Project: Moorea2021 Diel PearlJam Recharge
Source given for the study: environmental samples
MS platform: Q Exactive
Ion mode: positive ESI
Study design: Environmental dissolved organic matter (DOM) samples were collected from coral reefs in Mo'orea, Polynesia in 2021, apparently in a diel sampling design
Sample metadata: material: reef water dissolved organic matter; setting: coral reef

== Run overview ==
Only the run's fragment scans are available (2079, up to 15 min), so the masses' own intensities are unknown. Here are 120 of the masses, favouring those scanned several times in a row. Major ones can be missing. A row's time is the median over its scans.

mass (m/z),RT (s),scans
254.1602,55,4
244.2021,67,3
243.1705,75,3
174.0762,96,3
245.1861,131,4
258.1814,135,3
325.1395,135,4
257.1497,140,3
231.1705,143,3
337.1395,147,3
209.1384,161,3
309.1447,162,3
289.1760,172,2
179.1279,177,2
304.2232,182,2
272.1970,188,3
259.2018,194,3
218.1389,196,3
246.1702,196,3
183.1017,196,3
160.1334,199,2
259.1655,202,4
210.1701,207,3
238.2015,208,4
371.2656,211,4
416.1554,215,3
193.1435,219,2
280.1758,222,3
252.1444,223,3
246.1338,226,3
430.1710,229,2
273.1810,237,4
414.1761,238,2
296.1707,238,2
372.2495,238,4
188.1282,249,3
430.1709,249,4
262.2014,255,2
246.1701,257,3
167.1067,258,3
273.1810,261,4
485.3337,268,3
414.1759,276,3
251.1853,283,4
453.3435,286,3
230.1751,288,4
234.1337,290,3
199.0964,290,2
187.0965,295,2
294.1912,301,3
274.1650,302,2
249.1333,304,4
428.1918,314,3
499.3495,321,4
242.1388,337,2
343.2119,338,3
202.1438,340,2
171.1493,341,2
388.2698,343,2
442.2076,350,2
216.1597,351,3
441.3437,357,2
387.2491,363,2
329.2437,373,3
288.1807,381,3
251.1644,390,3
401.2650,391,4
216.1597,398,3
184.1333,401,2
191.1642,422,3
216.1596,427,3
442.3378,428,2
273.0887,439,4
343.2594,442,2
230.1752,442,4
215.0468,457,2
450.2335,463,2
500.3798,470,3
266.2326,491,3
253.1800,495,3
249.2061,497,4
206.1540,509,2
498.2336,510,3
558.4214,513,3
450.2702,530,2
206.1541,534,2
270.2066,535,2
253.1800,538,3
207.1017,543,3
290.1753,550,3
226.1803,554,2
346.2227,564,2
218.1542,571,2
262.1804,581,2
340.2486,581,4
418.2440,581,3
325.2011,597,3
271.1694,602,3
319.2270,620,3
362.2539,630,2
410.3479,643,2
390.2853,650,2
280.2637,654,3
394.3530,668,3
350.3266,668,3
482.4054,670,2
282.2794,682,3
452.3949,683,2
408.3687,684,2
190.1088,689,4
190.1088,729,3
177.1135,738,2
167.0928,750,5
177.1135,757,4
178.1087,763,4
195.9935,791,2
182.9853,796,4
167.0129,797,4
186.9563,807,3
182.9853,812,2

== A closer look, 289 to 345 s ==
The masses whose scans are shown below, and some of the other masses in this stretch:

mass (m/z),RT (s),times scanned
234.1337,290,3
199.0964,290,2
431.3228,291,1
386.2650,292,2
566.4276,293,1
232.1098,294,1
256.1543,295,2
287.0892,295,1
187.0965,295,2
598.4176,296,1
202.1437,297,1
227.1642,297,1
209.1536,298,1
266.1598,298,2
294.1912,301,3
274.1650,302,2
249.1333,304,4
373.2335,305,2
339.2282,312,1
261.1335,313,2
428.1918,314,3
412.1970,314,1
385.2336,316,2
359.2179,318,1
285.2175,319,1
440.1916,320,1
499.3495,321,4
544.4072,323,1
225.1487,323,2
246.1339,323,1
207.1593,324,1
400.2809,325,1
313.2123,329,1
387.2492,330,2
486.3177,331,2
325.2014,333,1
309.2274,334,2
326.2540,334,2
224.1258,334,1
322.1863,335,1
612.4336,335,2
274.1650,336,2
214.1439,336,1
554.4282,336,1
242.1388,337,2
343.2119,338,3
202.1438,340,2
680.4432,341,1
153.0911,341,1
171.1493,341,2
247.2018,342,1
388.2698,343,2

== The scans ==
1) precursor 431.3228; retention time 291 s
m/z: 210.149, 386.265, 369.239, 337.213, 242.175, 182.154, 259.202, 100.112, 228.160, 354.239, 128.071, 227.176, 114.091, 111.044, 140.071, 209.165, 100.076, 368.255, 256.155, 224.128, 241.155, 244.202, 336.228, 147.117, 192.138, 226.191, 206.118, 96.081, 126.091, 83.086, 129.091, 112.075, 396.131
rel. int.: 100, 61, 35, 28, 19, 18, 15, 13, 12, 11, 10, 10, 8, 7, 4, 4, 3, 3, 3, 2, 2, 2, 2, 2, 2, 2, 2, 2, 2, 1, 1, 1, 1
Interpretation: Precursor loses C2H7N to 386.265. Small ions: 128.071 C6H10NO2+, 114.091 C6H12NO+, 111.044 C6H7O2+, 100.112 C6H14N+. Candidate ion formulas, none certain: C21H43N4O5+, score 0.22. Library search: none.

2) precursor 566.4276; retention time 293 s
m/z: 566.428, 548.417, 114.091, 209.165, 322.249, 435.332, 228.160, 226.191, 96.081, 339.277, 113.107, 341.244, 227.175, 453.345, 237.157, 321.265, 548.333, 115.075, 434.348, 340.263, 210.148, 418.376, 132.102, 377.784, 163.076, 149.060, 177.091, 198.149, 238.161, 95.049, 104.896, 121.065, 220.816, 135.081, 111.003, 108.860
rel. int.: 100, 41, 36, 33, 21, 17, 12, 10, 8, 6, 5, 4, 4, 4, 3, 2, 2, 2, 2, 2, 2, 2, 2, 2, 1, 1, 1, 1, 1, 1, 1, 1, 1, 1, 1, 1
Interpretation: [M+H]+ of C30H55N5O5; best candidate, uncertain: O=C1CCCCCNC(=O)CCCCCNC(=O)CCCCCNC(=O)CCCCCNC(=O)CCCCCN1.
Fragment ions:
- 96.081 = C6H10N+
- 113.107 = C6H13N2+
- 114.091 = C6H12NO+
- 115.075 = C6H11O2+
- 132.102 = C6H14NO2+
- 209.165 = C12H21N2O+
- 210.148 = C12H20NO2+
- 226.191 = C12H24N3O+
- 227.175 = C12H23N2O2+
- 228.160 = C12H22NO3+
- 322.249 = C18H32N3O2+
- 341.244 = C18H33N2O4+
- 418.376 = C21H48N5O3+
- 434.348 = C24H44N5O2+
- 435.332 = C24H43N4O3+
- 453.345 = C24H45N4O4+
- 548.417 = C30H54N5O4+
- 566.428 = C30H56N5O5+ (precursor)
Possible structures for C30H55N5O5 [M+H]+ (probability):
- O=C1CCCCCNC(=O)CCCCCNC(=O)CCCCCNC(=O)CCCCCNC(=O)CCCCCN1 (0.58)
- other (0.42)

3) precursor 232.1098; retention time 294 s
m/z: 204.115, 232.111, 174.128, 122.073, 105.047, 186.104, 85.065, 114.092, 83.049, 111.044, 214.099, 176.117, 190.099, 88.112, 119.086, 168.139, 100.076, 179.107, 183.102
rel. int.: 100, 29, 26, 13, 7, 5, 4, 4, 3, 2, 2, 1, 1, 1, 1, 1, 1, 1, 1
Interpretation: The ion is C11H19ClNO2+.
Fragment ions:
- 85.065 = C5H9O+
- 105.047 = C5H10Cl+
- 122.073 = C5H13ClN+
- 186.104 = C10H17ClN+
- 204.115 = C10H19ClNO+
- 232.111 = C11H19ClNO2+ (precursor)

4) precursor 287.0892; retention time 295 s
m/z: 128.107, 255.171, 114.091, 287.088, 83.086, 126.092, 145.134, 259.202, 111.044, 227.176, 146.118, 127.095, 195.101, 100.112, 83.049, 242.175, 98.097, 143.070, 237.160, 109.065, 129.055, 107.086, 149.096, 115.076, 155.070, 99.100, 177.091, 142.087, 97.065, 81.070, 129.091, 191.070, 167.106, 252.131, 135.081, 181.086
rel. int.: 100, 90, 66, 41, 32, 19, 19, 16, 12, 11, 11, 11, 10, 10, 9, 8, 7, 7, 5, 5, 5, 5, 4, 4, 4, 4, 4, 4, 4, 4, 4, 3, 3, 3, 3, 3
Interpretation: The ion is C11H20KO6+. This ion alone may not settle the call. Much of the strong signal is not assigned to this ion.

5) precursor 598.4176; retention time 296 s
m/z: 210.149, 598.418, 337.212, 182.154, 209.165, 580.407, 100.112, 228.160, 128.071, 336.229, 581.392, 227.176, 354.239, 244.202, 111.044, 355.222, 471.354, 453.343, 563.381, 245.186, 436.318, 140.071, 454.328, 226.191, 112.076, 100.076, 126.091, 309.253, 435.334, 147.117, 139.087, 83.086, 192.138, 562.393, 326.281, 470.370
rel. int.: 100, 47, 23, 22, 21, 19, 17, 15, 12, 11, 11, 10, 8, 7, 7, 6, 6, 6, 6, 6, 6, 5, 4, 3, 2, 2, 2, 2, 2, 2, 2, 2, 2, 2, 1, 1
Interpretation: C30H56N5O7+; most likely C30H55N5O7 as [M+H]+. No structure assigned.
Fragment ions:
- 100.112 = C6H14N+
- 111.044 = C6H7O2+
- 128.071 = C6H10NO2+
- 140.071 = C7H10NO2+
- 182.154 = C11H20NO+
- 209.165 = C12H21N2O+
- 210.149 = C12H20NO2+
- 227.176 = C12H23N2O2+
- 228.160 = C12H22NO3+
- 244.202 = C12H26N3O2+
- 245.186 = C12H25N2O3+
- 336.229 = C18H30N3O3+
- 337.212 = C18H29N2O4+
- 354.239 = C18H32N3O4+
- 355.222 = C18H31N2O5+
- 436.318 = C24H42N3O4+
- 453.343 = C24H45N4O4+
- 454.328 = C24H44N3O5+
- 471.354 = C24H47N4O5+
- 563.381 = C30H51N4O6+
- 580.407 = C30H54N5O6+
- 581.392 = C30H53N4O7+
- 598.418 = C30H56N5O7+ (precursor)

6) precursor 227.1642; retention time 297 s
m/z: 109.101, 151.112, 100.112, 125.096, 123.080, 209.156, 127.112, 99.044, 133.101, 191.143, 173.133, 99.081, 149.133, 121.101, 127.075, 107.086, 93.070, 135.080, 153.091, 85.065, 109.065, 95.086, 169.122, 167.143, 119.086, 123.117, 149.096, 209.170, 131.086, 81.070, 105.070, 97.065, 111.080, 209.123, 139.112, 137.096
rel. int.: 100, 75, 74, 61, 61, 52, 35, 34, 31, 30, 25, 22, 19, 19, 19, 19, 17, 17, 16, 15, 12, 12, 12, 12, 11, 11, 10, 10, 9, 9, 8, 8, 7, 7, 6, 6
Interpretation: C13H23O3+; most likely C13H22O3 as [M+H]+. No structure assigned.
Fragment ions:
- 81.070 = C6H9+
- 85.065 = C5H9O+
- 93.070 = C7H9+
- 95.086 = C7H11+
- 97.065 = C6H9O+
- 99.044 = C5H7O2+
- 99.081 = C6H11O+
- 105.070 = C8H9+
- 107.086 = C8H11+
- 109.065 = C7H9O+
- 109.101 = C8H13+
- 111.080 = C7H11O+
- 119.086 = C9H11+
- 121.101 = C9H13+
- 123.080 = C8H11O+
- 123.117 = C9H15+
- 125.096 = C8H13O+
- 127.075 = C7H11O2+
- 127.112 = C8H15O+
- 131.086 = C10H11+
- 133.101 = C10H13+
- 137.096 = C9H13O+
- 139.112 = C9H15O+
- 149.096 = C10H13O+
- 149.133 = C11H17+
- 151.112 = C10H15O+
- 153.091 = C9H13O2+
- 167.143 = C11H19O+
- 169.122 = C10H17O2+
- 173.133 = C13H17+
- 191.143 = C13H19O+
Possible structures for C13H22O3 [M+H]+ (probability):
- 6,6-dimethyl-2,5,10-undecanetrione, CC(=O)CCCC(C)(C)C(=O)CCC(C)=O (0.19)
- other (0.81)

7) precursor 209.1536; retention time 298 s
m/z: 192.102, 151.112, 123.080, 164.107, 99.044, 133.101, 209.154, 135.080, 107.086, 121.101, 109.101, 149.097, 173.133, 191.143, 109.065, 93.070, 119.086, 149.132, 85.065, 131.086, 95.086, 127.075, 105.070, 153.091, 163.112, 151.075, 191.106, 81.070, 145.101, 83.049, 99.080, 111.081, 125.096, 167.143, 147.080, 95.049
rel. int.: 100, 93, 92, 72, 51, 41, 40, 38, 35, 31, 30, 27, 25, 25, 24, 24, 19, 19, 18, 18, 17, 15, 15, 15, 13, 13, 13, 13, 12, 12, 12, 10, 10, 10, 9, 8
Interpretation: Appears at about the same time as scan 6, and the two masses fit one molecule, C13H22O3, as [M+H]+ there and [M+H-H2O]+ here. The ion is then C13H21O2+.
Fragment ions:
- 81.070 = C6H9+
- 83.049 = C5H7O+
- 85.065 = C5H9O+
- 93.070 = C7H9+
- 95.049 = C6H7O+
- 95.086 = C7H11+
- 99.044 = C5H7O2+
- 99.080 = C6H11O+
- 105.070 = C8H9+
- 107.086 = C8H11+
- 109.065 = C7H9O+
- 109.101 = C8H13+
- 111.081 = C7H11O+
- 119.086 = C9H11+
- 121.101 = C9H13+
- 123.080 = C8H11O+
- 125.096 = C8H13O+
- 127.075 = C7H11O2+
- 131.086 = C10H11+
- 133.101 = C10H13+
- 135.080 = C9H11O+
- 145.101 = C11H13+
- 147.080 = C10H11O+
- 149.097 = C10H13O+
- 149.132 = C11H17+
- 151.075 = C9H11O2+
- 151.112 = C10H15O+
- 153.091 = C9H13O2+
- 163.112 = C11H15O+
- 167.143 = C11H19O+
- 173.133 = C13H17+
- 191.143 = C13H19O+
- 209.154 = C13H21O2+ (precursor)

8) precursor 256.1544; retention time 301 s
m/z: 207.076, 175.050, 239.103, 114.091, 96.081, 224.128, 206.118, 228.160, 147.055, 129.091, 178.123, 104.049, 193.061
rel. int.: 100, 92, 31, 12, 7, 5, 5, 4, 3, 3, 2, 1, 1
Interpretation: The ion is C13H22NO4+. A better scan would help confirm this. Much of the strong signal is not assigned to this ion.

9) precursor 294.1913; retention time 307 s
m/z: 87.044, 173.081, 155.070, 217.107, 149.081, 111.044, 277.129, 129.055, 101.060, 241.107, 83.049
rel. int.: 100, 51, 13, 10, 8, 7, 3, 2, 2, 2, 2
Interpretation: Best ion formula, uncertain: C13H28NO6+.
Fragment ions:
- 87.044 = C4H7O2+
- 111.044 = C6H7O2+
- 149.081 = C6H13O4+
- 155.070 = C8H11O3+
- 217.107 = C10H17O5+
Possible structures for C13H24O6 [M+NH4]+ (probability):
- 6-oxo-6-[2-(2-propoxyethoxy)ethoxy]hexanoic acid, CCCOCCOCCOC(=O)CCCCC(=O)O (0.21)
- other (0.79)

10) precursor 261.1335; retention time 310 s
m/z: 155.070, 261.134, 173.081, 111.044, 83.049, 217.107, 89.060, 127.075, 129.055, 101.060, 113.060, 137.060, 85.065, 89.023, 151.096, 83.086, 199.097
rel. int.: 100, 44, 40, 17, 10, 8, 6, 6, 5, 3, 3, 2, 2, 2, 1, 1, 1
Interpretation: Likely magnesium adduct ion: MgC12H19N3O2+.

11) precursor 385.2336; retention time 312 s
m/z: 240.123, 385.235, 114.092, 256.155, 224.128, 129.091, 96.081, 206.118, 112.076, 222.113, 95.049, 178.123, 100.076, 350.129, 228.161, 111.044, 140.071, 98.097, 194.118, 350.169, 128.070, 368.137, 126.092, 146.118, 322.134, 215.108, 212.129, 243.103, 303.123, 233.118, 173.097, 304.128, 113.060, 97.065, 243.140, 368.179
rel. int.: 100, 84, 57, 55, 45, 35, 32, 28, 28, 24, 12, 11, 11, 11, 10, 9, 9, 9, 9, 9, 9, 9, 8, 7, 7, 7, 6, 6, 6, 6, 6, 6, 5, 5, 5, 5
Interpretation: C19H33N2O6+; most likely C19H32N2O6 as [M+H]+. No structure assigned.
Fragment ions:
- 95.049 = C6H7O+
- 96.081 = C6H10N+
- 97.065 = C6H9O+
- 98.097 = C6H12N+
- 100.076 = C5H10NO+
- 111.044 = C6H7O2+
- 112.076 = C6H10NO+
- 113.060 = C6H9O2+
- 114.092 = C6H12NO+
- 126.092 = C7H12NO+
- 128.070 = C6H10NO2+
- 129.091 = C7H13O2+
- 140.071 = C7H10NO2+
- 146.118 = C7H16NO2+
- 173.097 = C12H13O+
- 178.123 = C11H16NO+
- 194.118 = C11H16NO2+
- 206.118 = C12H16NO2+
- 222.113 = C12H16NO3+
- 224.128 = C12H18NO3+
- 240.123 = C12H18NO4+
- 256.155 = C13H22NO4+
- 385.235 = C19H33N2O6+ (precursor)

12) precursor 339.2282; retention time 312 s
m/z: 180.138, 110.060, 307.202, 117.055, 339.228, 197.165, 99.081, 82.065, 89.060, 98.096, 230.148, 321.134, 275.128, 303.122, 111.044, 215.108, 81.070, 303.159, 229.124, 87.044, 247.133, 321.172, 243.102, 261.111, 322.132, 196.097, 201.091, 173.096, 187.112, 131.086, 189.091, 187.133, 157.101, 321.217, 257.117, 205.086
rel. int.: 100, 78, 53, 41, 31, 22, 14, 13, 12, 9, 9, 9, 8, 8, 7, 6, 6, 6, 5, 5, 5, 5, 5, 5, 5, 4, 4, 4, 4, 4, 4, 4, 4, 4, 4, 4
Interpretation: C18H31N2O4+; most likely C18H30N2O4 as [M+H]+. No structure assigned.
Fragment ions:
- 81.070 = C6H9+
- 82.065 = C5H8N+
- 87.044 = C4H7O2+
- 98.096 = C6H12N+
- 99.081 = C6H11O+
- 110.060 = C6H8NO+
- 111.044 = C6H7O2+
- 117.055 = C5H9O3+
- 131.086 = C10H11+
- 173.096 = C12H13O+
- 180.138 = C11H18NO+
- 196.097 = C10H14NO3+
- 197.165 = C11H21N2O+
- 247.133 = C15H19O3+
- 307.202 = C17H27N2O3+
- 339.228 = C18H31N2O4+ (precursor)

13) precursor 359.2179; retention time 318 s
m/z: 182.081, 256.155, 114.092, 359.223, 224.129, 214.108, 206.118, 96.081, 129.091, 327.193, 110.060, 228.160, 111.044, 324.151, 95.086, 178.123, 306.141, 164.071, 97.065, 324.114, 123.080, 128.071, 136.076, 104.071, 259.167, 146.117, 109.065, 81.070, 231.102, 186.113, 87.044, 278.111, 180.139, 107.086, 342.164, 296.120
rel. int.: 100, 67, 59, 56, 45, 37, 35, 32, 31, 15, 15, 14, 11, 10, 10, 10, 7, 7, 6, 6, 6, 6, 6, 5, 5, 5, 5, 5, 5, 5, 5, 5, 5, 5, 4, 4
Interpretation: Small ions: 146.117 C7H16NO2+, 136.076 C8H10NO+, 129.091 C7H13O2+, 128.071 C6H10NO2+, 123.080 C8H11O+, 114.092 C6H12NO+, 111.044 C6H7O2+, 110.060 C6H8NO+, 109.065 C7H9O+, 104.071 C4H10NO2+, 97.065 C6H9O+, 96.081 C6H10N+, 95.086 C7H11+, 81.070 C6H9+. Candidate ion formulas, none certain: C17H31N2O6+, score 0.45. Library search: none.

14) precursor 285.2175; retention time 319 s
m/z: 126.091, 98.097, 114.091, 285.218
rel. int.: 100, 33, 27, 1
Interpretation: C15H29N2O3+; most likely C15H28N2O3 as [M+H]+. No structure assigned.
Fragment ions:
- 98.097 = C6H12N+
- 114.091 = C6H12NO+
- 126.091 = C7H12NO+
- 285.218 = C15H29N2O3+ (precursor)

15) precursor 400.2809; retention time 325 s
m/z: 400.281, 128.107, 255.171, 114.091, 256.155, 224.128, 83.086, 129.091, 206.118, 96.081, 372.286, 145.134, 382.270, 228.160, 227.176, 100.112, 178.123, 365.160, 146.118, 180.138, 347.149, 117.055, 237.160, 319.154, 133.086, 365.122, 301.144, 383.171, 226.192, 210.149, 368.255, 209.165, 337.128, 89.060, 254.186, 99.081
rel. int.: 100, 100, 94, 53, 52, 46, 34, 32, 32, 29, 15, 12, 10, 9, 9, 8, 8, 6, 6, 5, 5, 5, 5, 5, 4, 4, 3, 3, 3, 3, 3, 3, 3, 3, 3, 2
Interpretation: C20H38N3O5+; most likely C20H37N3O5 as [M+H]+. No structure assigned.
Fragment ions:
- 83.086 = C6H11+
- 96.081 = C6H10N+
- 100.112 = C6H14N+
- 114.091 = C6H12NO+
- 117.055 = C5H9O3+
- 128.107 = C7H14NO+
- 129.091 = C7H13O2+
- 145.134 = C7H17N2O+
- 146.118 = C7H16NO2+
- 178.123 = C11H16NO+
- 180.138 = C11H18NO+
- 206.118 = C12H16NO2+
- 224.128 = C12H18NO3+
- 227.176 = C12H23N2O2+
- 228.160 = C12H22NO3+
- 237.160 = C13H21N2O2+
- 255.171 = C13H23N2O3+
- 256.155 = C13H22NO4+
- 372.286 = C19H38N3O4+
- 382.270 = C20H36N3O4+
- 400.281 = C20H38N3O5+ (precursor)

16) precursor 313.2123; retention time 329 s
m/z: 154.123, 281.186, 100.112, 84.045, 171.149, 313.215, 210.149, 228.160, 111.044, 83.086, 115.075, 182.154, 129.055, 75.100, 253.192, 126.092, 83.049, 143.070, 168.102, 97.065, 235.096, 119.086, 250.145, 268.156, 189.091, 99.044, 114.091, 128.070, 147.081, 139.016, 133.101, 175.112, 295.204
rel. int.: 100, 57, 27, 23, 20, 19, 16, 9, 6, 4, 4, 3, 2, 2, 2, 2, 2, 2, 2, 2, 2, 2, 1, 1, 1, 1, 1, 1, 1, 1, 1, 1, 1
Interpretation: C16H29N2O4+; most likely C16H28N2O4 as [M+H]+. No structure assigned. Class: Fatty Acyls.
Fragment ions:
- 83.086 = C6H11+
- 84.045 = C4H6NO+
- 100.112 = C6H14N+
- 111.044 = C6H7O2+
- 154.123 = C9H16NO+
- 171.149 = C9H19N2O+
- 210.149 = C12H20NO2+
- 228.160 = C12H22NO3+
- 281.186 = C15H25N2O3+
- 313.215 = C16H29N2O4+ (precursor)

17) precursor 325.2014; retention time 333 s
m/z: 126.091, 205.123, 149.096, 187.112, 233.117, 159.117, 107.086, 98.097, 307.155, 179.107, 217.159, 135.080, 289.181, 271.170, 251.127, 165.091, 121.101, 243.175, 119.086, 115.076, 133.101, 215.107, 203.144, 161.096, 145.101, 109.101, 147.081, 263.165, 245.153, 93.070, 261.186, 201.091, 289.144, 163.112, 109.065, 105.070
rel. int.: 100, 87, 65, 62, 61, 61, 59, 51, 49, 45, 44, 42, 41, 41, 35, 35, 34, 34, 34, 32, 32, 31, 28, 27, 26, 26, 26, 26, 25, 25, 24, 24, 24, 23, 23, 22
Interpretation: C18H29O5+; most likely C18H28O5 as [M+H]+. No structure assigned.
Fragment ions:
- 93.070 = C7H9+
- 105.070 = C8H9+
- 107.086 = C8H11+
- 109.065 = C7H9O+
- 109.101 = C8H13+
- 115.076 = C6H11O2+
- 119.086 = C9H11+
- 121.101 = C9H13+
- 133.101 = C10H13+
- 135.080 = C9H11O+
- 145.101 = C11H13+
- 147.081 = C10H11O+
- 149.096 = C10H13O+
- 159.117 = C12H15+
- 161.096 = C11H13O+
- 163.112 = C11H15O+
- 165.091 = C10H13O2+
- 179.107 = C11H15O2+
- 203.144 = C14H19O+
- 205.123 = C13H17O2+
- 217.159 = C15H21O+
- 243.175 = C17H23O+
- 245.153 = C16H21O2+
- 251.127 = C14H19O4+
- 263.165 = C16H23O3+
- 271.170 = C18H23O2+
- 289.181 = C18H25O3+

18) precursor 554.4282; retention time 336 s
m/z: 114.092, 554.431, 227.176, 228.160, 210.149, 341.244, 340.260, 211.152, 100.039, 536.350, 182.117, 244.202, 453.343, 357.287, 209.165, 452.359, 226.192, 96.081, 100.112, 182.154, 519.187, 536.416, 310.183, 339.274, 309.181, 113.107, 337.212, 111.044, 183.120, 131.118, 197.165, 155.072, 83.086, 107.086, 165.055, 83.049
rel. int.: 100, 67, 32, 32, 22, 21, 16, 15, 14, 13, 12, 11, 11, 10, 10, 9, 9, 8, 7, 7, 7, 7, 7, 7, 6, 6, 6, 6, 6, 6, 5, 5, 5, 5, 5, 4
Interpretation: C29H56N5O5+; most likely C29H55N5O5 as [M+H]+. No structure assigned.
Fragment ions:
- 83.049 = C5H7O+
- 83.086 = C6H11+
- 96.081 = C6H10N+
- 100.039 = C4H6NO2+
- 100.112 = C6H14N+
- 107.086 = C8H11+
- 111.044 = C6H7O2+
- 113.107 = C6H13N2+
- 114.092 = C6H12NO+
- 131.118 = C6H15N2O+
- 165.055 = C9H9O3+
- 182.117 = C10H16NO2+
- 182.154 = C11H20NO+
- 197.165 = C11H21N2O+
- 209.165 = C12H21N2O+
- 210.149 = C12H20NO2+
- 226.192 = C12H24N3O+
- 227.176 = C12H23N2O2+
- 228.160 = C12H22NO3+
- 244.202 = C12H26N3O2+
- 309.181 = C16H25N2O4+
- 337.212 = C18H29N2O4+
- 340.260 = C18H34N3O3+
- 341.244 = C18H33N2O4+
- 357.287 = C18H37N4O3+
- 452.359 = C24H46N5O3+
- 453.343 = C24H45N4O4+
- 536.416 = C29H54N5O4+
- 554.431 = C29H56N5O5+ (precursor)

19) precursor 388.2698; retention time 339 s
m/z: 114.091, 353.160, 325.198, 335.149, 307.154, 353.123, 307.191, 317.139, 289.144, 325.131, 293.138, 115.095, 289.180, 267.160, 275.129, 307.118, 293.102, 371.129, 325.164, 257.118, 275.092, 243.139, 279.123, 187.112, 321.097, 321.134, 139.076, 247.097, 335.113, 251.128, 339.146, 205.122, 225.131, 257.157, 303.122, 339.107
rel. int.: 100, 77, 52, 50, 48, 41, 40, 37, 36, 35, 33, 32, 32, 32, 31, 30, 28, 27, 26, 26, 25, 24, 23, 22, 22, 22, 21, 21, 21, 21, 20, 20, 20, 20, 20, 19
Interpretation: Best ion formula, uncertain: C20H38NO6+. A better scan would help confirm this. Much of the strong signal is not assigned to this ion.

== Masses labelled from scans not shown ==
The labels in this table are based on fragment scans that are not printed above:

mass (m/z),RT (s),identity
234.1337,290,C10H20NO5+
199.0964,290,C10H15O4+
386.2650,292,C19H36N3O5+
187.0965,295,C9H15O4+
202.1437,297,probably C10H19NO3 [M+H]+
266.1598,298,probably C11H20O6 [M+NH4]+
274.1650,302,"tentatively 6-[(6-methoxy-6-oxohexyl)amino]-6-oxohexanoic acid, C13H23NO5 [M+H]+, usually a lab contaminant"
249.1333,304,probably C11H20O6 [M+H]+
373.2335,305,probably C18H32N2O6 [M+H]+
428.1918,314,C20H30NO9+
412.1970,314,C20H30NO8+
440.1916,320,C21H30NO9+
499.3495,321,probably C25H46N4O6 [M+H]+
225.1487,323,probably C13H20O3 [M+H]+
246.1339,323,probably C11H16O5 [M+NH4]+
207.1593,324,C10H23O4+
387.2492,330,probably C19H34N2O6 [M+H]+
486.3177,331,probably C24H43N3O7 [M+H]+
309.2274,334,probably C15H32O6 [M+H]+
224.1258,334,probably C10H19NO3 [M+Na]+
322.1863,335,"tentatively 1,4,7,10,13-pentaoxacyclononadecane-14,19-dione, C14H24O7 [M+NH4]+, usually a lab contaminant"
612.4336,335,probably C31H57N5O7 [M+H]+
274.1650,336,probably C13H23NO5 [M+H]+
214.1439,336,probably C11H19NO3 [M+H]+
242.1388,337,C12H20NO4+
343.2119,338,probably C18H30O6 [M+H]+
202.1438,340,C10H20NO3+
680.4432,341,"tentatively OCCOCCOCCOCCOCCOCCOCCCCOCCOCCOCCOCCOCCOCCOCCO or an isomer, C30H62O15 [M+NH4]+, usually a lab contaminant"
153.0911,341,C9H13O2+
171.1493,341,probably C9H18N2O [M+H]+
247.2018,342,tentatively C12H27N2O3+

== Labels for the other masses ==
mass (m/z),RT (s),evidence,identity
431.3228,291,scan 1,unknown
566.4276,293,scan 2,"tentatively O=C1CCCCCNC(=O)CCCCCNC(=O)CCCCCNC(=O)CCCCCNC(=O)CCCCCN1, C30H55N5O5 [M+H]+, usually a lab contaminant"
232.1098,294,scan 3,C11H19ClNO2+
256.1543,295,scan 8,probably C13H22NO4+ (the spectrum may be mixed)
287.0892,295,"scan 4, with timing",probably [M+K]+ of the molecule that gives 266.1598 (C11H20O6)
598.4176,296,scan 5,probably C30H55N5O7 [M+H]+
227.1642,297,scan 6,probably C13H22O3 [M+H]+
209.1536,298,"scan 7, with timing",probably [M+H-H2O]+ of the molecule that gives 227.1642 (C13H22O3)
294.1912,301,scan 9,tentatively C13H28NO6+
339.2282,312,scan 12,probably C18H30N2O4 [M+H]+
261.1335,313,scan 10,probably a magnesium adduct ion
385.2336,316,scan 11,probably C19H32N2O6 [M+H]+
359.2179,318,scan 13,unknown
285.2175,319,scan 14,probably C15H28N2O3 [M+H]+
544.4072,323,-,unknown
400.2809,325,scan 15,probably C20H37N3O5 [M+H]+
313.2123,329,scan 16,probably C16H28N2O4 [M+H]+
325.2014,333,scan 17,probably C18H28O5 [M+H]+
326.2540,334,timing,probably [M+NH4]+ of the molecule that gives 309.2274 (C15H32O6)
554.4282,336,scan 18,probably C29H55N5O5 [M+H]+
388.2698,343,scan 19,tentatively C20H38NO6+ (the spectrum may be mixed)

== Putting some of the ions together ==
- At 297 s, 2 masses probably come from one molecule, C13H22O3: 227.1642 [M+H]+ and 209.1536 [M+H-H2O]+.
- At 298 s, 2 masses probably come from one molecule, C11H20O6: 266.1598 [M+NH4]+ and 287.0892 [M+K]+.
- At 334 s, 2 masses probably come from one molecule, C15H32O6: 309.2274 [M+H]+ and 326.2540 [M+NH4]+.